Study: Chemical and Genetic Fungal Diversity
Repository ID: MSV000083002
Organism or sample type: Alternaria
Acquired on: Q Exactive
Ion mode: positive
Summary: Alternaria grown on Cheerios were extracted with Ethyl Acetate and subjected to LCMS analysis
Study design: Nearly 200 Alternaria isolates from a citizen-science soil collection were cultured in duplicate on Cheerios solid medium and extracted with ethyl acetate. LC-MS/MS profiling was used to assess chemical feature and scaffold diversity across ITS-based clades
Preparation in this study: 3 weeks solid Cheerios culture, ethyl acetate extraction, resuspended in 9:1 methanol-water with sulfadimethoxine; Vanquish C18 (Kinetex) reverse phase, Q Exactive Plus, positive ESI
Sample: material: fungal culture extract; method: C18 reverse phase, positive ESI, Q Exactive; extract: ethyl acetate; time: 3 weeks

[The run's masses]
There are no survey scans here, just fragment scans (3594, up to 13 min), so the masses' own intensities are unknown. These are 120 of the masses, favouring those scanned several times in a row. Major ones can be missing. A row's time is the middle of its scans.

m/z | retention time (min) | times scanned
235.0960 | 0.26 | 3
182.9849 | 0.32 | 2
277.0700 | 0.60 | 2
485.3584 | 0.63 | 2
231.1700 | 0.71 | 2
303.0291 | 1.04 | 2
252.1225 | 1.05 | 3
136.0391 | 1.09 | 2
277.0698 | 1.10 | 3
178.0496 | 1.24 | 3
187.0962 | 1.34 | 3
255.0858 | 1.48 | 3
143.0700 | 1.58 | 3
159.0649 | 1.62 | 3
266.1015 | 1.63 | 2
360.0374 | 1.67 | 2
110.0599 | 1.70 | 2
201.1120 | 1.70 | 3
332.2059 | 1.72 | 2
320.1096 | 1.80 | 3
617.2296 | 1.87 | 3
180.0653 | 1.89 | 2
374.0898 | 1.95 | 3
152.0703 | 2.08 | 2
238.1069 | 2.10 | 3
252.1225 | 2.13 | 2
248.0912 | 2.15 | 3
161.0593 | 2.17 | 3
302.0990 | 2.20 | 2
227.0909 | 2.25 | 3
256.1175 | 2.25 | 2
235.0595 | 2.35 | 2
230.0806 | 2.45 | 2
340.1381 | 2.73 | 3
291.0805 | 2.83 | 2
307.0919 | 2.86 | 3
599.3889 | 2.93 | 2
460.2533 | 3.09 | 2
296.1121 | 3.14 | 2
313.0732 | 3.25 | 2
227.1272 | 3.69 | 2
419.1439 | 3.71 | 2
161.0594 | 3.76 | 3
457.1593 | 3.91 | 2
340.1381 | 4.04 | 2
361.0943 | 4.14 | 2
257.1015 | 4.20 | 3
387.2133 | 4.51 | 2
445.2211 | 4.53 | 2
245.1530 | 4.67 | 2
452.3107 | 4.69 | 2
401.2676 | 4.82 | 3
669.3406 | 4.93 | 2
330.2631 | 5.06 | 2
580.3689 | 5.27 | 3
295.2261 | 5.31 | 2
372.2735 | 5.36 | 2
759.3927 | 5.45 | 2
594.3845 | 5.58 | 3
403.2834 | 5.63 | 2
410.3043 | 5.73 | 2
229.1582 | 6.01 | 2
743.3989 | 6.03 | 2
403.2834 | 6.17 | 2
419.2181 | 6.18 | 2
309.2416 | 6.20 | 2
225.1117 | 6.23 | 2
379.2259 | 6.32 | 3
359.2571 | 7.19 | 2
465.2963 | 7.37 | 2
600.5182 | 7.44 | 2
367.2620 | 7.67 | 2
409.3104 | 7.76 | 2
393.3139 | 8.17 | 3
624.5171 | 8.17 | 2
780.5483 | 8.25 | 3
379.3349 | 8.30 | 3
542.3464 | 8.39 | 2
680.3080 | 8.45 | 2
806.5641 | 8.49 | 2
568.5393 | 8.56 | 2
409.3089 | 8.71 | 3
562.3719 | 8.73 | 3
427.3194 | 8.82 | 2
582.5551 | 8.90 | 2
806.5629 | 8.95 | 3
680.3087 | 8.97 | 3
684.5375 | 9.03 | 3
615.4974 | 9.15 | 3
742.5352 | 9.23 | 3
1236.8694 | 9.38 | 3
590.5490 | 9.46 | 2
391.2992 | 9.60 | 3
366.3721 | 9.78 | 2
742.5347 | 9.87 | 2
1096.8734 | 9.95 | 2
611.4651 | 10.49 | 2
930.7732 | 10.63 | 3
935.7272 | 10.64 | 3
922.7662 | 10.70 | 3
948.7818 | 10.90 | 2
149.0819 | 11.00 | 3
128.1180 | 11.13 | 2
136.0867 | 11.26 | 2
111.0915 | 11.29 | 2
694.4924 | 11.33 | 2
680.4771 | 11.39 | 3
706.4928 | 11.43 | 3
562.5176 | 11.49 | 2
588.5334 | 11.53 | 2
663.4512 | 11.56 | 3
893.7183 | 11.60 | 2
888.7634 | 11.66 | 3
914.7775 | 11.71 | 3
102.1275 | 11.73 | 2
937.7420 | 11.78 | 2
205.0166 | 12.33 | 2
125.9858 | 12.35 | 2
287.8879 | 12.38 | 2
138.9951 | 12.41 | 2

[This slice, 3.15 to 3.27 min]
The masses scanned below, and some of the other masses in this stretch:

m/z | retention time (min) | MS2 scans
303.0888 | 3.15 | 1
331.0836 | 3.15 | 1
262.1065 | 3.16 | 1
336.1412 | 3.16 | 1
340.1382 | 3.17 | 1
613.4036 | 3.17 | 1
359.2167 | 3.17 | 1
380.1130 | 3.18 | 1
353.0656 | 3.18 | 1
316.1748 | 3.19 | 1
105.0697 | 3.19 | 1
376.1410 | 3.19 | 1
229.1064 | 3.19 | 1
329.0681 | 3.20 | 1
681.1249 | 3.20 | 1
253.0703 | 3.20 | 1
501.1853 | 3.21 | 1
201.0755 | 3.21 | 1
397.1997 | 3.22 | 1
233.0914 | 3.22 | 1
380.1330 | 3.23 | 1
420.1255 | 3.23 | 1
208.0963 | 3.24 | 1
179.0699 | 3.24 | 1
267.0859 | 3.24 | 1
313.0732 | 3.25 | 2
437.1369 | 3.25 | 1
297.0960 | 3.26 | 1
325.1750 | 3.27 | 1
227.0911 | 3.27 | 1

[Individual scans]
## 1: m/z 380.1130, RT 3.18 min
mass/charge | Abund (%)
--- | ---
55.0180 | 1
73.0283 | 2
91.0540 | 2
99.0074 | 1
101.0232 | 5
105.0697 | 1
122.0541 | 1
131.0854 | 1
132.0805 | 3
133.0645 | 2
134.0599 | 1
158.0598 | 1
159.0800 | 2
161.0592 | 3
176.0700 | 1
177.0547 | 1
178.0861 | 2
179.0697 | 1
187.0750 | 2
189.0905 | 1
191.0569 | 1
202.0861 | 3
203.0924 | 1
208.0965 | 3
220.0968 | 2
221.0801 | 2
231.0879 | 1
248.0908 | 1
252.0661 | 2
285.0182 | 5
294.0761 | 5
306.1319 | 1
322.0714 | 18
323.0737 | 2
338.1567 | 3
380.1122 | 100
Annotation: By mass alone: 132.0805 C9H10N+, 131.0854 C10H11+, 105.0697 C8H9+, 101.0232 C4H5O3+, 99.0074 C4H3O3+, 91.0540 C7H7+, 73.0283 C3H5O2+, 55.0180 C3H3O+. Ranked ion formulas (unconfirmed): C21H18NO6+, score 0.09; C16H23NNaO6S+, score 0.09.

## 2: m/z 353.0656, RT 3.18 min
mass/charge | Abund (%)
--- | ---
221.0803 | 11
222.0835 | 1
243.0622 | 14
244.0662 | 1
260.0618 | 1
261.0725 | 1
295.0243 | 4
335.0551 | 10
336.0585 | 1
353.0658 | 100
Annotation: Tentative composition C14H18NaO7S+. Another ion of the same compound would help confirm this.
Peaks: 353.0658: precursor | 335.0551: C14H16NaO6S+ | 295.0243: C11H12NaO6S+ | 261.0725: C12H14NaO5+ | 243.0622: C12H12NaO4+ | 221.0803: C12H13O4+

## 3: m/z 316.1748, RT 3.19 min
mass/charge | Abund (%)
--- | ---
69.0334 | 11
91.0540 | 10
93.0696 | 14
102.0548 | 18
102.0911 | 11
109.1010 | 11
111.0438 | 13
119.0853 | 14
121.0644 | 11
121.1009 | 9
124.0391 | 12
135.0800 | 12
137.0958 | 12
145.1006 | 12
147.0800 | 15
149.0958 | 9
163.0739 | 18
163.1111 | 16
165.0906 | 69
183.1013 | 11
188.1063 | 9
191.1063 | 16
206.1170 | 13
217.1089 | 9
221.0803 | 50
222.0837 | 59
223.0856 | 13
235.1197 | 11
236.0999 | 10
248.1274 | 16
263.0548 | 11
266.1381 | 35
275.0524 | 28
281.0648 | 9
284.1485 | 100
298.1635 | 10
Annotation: C15H26NO6+; most likely C15H25NO6 as [M+H]+. No structure assigned.
Peaks: 298.1635: C15H24NO5+ | 284.1485: C14H22NO5+ | 266.1381: C14H20NO4+ | 248.1274: C14H18NO3+ | 235.1197: C13H17NO3+• | 221.0803: C12H13O4+ | 206.1170: C12H16NO2+ | 191.1063: C12H15O2+ | 188.1063: C12H14NO+ | 183.1013: C10H15O3+ | 165.0906: C10H13O2+ | 163.1111: C11H15O+ | 149.0958: C10H13O+ | 147.0800: C10H11O+ | 145.1006: C11H13+ | 137.0958: C9H13O+ | 135.0800: C9H11O+ | 124.0391: C6H6NO2+ | 121.1009: C9H13+ | 121.0644: C8H9O+ | 119.0853: C9H11+ | 111.0438: C6H7O2+ | 109.1010: C8H13+ | 102.0911: C5H12NO+ | 102.0548: C4H8NO2+ | 93.0696: C7H9+ | 91.0540: C7H7+ | 69.0334: C4H5O+

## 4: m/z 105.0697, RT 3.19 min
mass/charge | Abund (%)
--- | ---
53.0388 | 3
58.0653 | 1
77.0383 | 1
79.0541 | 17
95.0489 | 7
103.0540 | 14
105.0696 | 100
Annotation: Ion formula C8H9+; adduct and structure open.

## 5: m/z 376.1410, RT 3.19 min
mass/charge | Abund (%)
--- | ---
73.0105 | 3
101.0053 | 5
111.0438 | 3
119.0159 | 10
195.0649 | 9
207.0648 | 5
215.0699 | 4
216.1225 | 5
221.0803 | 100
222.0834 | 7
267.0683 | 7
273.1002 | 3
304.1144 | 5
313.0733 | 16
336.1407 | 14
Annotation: Ranked ion formulas (unconfirmed): C16H26NO7S+, score 0.36.

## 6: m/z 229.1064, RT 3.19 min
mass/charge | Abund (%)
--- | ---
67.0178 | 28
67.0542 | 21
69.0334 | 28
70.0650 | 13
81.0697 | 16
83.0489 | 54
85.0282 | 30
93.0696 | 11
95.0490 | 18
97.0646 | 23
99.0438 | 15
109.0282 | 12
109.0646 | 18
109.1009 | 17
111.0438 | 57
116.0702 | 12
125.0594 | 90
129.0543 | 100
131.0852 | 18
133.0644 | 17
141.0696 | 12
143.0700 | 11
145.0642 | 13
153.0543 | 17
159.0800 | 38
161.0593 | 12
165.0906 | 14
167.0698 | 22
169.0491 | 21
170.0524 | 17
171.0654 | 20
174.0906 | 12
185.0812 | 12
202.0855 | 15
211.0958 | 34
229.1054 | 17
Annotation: Best formula C11H16O5 as [M+H]+; not identified further.
Peaks: 229.1054: precursor | 211.0958: C11H15O4+ | 185.0812: C9H13O4+ | 171.0654: C8H11O4+ | 169.0491: C8H9O4+ | 167.0698: C9H11O3+ | 165.0906: C10H13O2+ | 161.0593: C10H9O2+ | 153.0543: C8H9O3+ | 145.0642: C10H9O+ | 143.0700: C7H11O3+ | 133.0644: C9H9O+ | 131.0852: C10H11+ | 129.0543: C6H9O3+ | 125.0594: C7H9O2+ | 111.0438: C6H7O2+ | 109.1009: C8H13+ | 109.0646: C7H9O+ | 109.0282: C6H5O2+ | 99.0438: C5H7O2+ | 97.0646: C6H9O+ | 95.0490: C6H7O+ | 93.0696: C7H9+ | 85.0282: C4H5O2+ | 83.0489: C5H7O+ | 81.0697: C6H9+ | 69.0334: C4H5O+ | 67.0542: C5H7+ | 67.0178: C4H3O+

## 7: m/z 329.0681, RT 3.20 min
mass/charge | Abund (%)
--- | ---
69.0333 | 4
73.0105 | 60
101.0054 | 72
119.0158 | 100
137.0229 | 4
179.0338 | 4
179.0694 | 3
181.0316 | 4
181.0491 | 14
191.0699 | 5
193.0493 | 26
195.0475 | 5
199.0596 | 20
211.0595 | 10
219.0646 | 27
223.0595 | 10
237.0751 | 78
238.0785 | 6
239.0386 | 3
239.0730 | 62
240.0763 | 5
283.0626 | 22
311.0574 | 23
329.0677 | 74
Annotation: Ion formula C14H17O7S+; adduct and structure open.
Peaks: 329.0677: precursor | 311.0574: C14H15O6S+ | 283.0626: C13H15O5S+ | 239.0730: C12H15O3S+ | 237.0751: C12H13O5+ | 223.0595: C11H11O5+ | 219.0646: C12H11O4+ | 211.0595: C10H11O5+ | 199.0596: C9H11O5+ | 195.0475: C10H11O2S+ | 193.0493: C10H9O4+ | 191.0699: C11H11O3+ | 181.0491: C9H9O4+ | 181.0316: C9H9O2S+ | 137.0229: C7H5O3+ | 119.0158: C4H7O2S+ | 101.0054: C4H5OS+ | 73.0105: C3H5S+ | 69.0333: C4H5O+

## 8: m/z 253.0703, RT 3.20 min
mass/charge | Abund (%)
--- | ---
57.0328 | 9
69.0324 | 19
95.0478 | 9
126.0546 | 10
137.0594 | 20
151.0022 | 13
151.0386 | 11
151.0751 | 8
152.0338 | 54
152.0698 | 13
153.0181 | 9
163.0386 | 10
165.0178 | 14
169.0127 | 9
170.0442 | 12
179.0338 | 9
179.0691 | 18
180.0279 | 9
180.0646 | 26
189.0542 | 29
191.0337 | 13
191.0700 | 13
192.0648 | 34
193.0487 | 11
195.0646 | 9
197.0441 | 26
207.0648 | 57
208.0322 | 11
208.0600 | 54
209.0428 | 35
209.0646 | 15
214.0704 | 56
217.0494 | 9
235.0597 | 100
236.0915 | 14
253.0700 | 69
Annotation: Ion formula C12H13O6+; adduct and structure open.
Peaks: 253.0700: precursor | 235.0597: C12H11O5+ | 217.0494: C12H9O4+ | 207.0648: C11H11O4+ | 197.0441: C9H9O5+ | 195.0646: C10H11O4+ | 193.0487: C10H9O4+ | 191.0700: C11H11O3+ | 191.0337: C10H7O4+ | 189.0542: C11H9O3+ | 179.0691: C10H11O3+ | 179.0338: C9H7O4+ | 169.0127: C7H5O5+ | 165.0178: C8H5O4+ | 163.0386: C9H7O3+ | 153.0181: C7H5O4+ | 151.0751: C9H11O2+ | 151.0386: C8H7O3+ | 137.0594: C8H9O2+ | 69.0324: C4H5O+ | 57.0328: C3H5O+

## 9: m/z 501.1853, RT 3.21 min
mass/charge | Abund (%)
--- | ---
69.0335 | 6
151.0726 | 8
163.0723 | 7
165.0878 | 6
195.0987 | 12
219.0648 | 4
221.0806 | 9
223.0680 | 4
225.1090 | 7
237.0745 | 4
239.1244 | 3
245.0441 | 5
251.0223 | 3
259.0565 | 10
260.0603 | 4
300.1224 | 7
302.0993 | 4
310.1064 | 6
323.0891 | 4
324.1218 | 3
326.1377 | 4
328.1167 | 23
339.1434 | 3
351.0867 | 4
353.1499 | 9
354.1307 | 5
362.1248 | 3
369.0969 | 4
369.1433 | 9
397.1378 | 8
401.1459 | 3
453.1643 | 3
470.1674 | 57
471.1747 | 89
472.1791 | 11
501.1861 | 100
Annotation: Losses from the precursor: CH2O to 471.1747, C5H8O4 to 369.1433. By mass alone: 69.0335 C4H5O+.

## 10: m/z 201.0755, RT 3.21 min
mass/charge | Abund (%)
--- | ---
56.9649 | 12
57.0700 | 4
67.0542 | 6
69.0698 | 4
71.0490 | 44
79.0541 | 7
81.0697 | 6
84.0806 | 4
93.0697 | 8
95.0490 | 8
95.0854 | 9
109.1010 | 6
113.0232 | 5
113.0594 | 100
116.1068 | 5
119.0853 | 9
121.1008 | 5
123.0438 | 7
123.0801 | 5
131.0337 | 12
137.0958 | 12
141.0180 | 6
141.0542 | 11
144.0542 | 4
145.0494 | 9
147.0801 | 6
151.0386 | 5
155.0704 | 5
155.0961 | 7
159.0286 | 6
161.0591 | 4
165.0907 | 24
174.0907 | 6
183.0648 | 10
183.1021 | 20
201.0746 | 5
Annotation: Ion formula C9H13O5+; adduct and structure open.
Peaks: 201.0746: precursor | 183.0648: C9H11O4+ | 159.0286: C6H7O5+ | 155.0704: C8H11O3+ | 151.0386: C8H7O3+ | 145.0494: C6H9O4+ | 141.0542: C7H9O3+ | 141.0180: C6H5O4+ | 131.0337: C5H7O4+ | 123.0801: C8H11O+ | 123.0438: C7H7O2+ | 113.0594: C6H9O2+ | 113.0232: C5H5O3+ | 95.0854: C7H11+ | 95.0490: C6H7O+ | 93.0697: C7H9+ | 81.0697: C6H9+ | 79.0541: C6H7+ | 71.0490: C4H7O+ | 69.0698: C5H9+ | 67.0542: C5H7+ | 57.0700: C4H9+

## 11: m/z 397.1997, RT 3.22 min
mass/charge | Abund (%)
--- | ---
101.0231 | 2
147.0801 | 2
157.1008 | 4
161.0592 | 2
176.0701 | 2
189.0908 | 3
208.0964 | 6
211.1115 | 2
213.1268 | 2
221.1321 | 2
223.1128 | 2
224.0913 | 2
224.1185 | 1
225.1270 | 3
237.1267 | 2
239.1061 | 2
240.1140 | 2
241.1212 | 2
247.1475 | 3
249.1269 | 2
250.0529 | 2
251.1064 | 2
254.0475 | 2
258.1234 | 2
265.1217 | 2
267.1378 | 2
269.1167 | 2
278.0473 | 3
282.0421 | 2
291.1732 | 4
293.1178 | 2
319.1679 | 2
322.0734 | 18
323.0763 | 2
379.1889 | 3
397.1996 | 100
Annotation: C24H29O5+; most likely C24H28O5 as [M+H]+. No structure assigned.

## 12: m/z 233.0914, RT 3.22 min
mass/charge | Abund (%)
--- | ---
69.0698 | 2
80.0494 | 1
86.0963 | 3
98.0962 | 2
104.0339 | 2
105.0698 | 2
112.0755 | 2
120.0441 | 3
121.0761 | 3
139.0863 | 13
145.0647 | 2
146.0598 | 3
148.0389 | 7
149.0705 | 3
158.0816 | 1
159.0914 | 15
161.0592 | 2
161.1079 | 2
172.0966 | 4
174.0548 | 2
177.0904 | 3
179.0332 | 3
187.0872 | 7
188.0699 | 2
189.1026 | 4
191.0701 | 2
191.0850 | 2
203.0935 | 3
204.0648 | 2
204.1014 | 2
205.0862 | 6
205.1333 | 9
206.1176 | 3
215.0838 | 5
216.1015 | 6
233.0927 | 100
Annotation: C12H13N2O3+; most likely C12H12N2O3 as [M+H]+. No structure assigned.

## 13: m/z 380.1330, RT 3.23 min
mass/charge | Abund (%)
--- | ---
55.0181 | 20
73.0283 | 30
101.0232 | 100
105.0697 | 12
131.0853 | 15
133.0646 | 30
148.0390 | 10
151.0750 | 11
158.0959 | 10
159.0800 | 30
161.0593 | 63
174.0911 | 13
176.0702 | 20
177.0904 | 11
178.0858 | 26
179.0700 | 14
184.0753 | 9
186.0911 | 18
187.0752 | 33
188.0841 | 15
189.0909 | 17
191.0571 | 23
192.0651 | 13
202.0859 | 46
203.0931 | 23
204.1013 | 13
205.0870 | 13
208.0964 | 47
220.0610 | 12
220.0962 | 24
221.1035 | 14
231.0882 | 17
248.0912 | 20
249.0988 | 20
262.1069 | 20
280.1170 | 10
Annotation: Ion formula C18H22NO8+; adduct and structure open.
Peaks: 280.1170: C14H18NO5+ | 262.1069: C14H16NO4+ | 249.0988: C13H15NO4+• | 248.0912: C13H14NO4+ | 231.0882: C13H13NO3+• | 221.1035: C12H15NO3+• | 220.0962: C12H14NO3+ | 208.0964: C11H14NO3+ | 204.1013: C12H14NO2+ | 203.0931: C12H13NO2+• | 202.0859: C12H12NO2+ | 192.0651: C10H10NO3+ | 191.0571: C10H9NO3+• | 189.0909: C12H13O2+ | 187.0752: C12H11O2+ | 186.0911: C12H12NO+ | 184.0753: C12H10NO+ | 179.0700: C10H11O3+ | 178.0858: C10H12NO2+ | 177.0904: C11H13O2+ | 176.0702: C10H10NO2+ | 174.0911: C11H12NO+ | 161.0593: C10H9O2+ | 159.0800: C11H11O+ | 158.0959: C11H12N+ | 151.0750: C9H11O2+ | 148.0390: C8H6NO2+ | 133.0646: C9H9O+ | 131.0853: C10H11+ | 105.0697: C8H9+ | 101.0232: C4H5O3+ | 73.0283: C3H5O2+ | 55.0181: C3H3O+

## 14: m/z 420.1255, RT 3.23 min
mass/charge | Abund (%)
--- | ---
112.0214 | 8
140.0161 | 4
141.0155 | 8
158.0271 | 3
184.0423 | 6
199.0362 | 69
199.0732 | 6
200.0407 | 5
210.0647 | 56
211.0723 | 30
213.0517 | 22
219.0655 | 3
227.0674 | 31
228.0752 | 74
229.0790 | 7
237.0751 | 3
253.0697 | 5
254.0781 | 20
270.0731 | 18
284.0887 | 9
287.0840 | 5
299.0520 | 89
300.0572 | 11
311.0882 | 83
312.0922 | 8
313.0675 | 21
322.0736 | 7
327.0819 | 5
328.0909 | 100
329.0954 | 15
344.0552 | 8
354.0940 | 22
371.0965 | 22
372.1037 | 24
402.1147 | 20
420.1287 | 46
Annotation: Losses from the precursor: H2O to 402.1147. Ranked ion formulas (unconfirmed): C18H23NNaO9+, score 0.55; C13H27NO12P+, score 0.35. If right, neutral C18H23NO9, [M+Na]+. If C18H23NNaO9+: assigned product ions: 402.1147 C18H21NNaO8+, 372.1037 C17H19NNaO7+, 313.0675 C15H14NaO6+, 311.0882 C16H16NaO5+, 299.0520 C14H12NaO6+, 284.0887 C14H15NNaO4+, 270.0731 C13H13NNaO4+, 254.0781 C13H13NNaO3+, 253.0697 C12H13O6+, 227.0674 C12H12NaO3+, 213.0517 C11H10NaO3+, 211.0723 C12H12NaO2+, 199.0732 C11H12NaO2+, 199.0362 C10H8NaO3+, 141.0155 C4H6NaO4+.

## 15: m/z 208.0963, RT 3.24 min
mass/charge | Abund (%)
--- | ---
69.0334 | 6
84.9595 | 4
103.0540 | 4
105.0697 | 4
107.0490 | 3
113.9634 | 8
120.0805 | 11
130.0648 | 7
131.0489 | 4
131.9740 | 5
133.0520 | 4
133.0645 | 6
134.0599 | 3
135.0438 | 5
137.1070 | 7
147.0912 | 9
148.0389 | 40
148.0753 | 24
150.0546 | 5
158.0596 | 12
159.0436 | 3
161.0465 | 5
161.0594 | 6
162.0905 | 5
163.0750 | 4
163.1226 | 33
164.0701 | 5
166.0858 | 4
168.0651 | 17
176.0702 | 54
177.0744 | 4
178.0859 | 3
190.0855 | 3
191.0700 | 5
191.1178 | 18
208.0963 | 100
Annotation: C11H14NO3+; most likely C11H13NO3 as [M+H]+. No structure assigned.
Peaks: 208.0963: precursor | 191.0700: C11H11O3+ | 190.0855: C11H12NO2+ | 178.0859: C10H12NO2+ | 176.0702: C10H10NO2+ | 168.0651: C8H10NO3+ | 166.0858: C9H12NO2+ | 164.0701: C9H10NO2+ | 163.0750: C10H11O2+ | 162.0905: C10H12NO+ | 161.0594: C10H9O2+ | 159.0436: C10H7O2+ | 158.0596: C10H8NO+ | 150.0546: C8H8NO2+ | 148.0753: C9H10NO+ | 148.0389: C8H6NO2+ | 135.0438: C8H7O2+ | 134.0599: C8H8NO+ | 133.0645: C9H9O+ | 131.0489: C9H7O+ | 130.0648: C9H8N+ | 120.0805: C8H10N+ | 107.0490: C7H7O+ | 105.0697: C8H9+ | 103.0540: C8H7+ | 69.0334: C4H5O+

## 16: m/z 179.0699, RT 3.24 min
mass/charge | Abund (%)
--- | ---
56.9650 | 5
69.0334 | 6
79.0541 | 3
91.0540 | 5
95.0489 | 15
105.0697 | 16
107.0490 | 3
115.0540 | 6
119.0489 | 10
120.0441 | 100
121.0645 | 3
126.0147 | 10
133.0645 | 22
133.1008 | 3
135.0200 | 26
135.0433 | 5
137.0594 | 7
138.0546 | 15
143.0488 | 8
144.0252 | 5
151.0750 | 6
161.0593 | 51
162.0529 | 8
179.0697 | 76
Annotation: C10H11O3+; most likely C10H10O3 as [M+H]+. No structure assigned.

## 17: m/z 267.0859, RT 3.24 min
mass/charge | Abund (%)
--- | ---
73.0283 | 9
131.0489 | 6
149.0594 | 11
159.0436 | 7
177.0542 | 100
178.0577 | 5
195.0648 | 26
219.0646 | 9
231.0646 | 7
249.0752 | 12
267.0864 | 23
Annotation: Ion formula C13H15O6+; adduct and structure open.
Peaks: 267.0864: precursor | 249.0752: C13H13O5+ | 231.0646: C13H11O4+ | 219.0646: C12H11O4+ | 195.0648: C10H11O4+ | 177.0542: C10H9O3+ | 159.0436: C10H7O2+ | 149.0594: C9H9O2+ | 131.0489: C9H7O+ | 73.0283: C3H5O2+

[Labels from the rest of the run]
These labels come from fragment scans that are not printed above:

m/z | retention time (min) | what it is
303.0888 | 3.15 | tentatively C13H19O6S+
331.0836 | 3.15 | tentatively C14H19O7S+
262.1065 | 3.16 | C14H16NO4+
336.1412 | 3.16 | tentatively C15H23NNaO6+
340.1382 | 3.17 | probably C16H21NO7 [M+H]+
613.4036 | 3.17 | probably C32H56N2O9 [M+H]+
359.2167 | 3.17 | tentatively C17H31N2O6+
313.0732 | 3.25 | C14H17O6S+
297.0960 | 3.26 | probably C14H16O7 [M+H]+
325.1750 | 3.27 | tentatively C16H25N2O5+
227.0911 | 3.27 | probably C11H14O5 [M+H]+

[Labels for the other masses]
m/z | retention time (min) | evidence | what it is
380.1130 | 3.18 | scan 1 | unknown
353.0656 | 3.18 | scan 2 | tentatively C14H18NaO7S+
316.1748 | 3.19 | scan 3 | probably C15H25NO6 [M+H]+
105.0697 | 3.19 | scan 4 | probably C8H9+
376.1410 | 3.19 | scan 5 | unknown
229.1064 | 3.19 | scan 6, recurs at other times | probably C11H16O5 [M+H]+ (perhaps background, or a peak's tail)
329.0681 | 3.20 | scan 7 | C14H17O7S+
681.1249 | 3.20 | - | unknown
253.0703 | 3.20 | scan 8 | C12H13O6+
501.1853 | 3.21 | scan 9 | unknown
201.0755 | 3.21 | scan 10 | C9H13O5+
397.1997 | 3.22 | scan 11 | probably C24H28O5 [M+H]+
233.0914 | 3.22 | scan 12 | probably C12H12N2O3 [M+H]+
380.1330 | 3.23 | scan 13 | C18H22NO8+
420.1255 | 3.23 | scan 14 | unknown
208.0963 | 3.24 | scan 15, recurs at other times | probably C11H13NO3 [M+H]+ (perhaps background, or a peak's tail)
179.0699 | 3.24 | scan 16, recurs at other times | probably C10H10O3 [M+H]+ (perhaps background, or a peak's tail)
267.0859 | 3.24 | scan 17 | C13H15O6+
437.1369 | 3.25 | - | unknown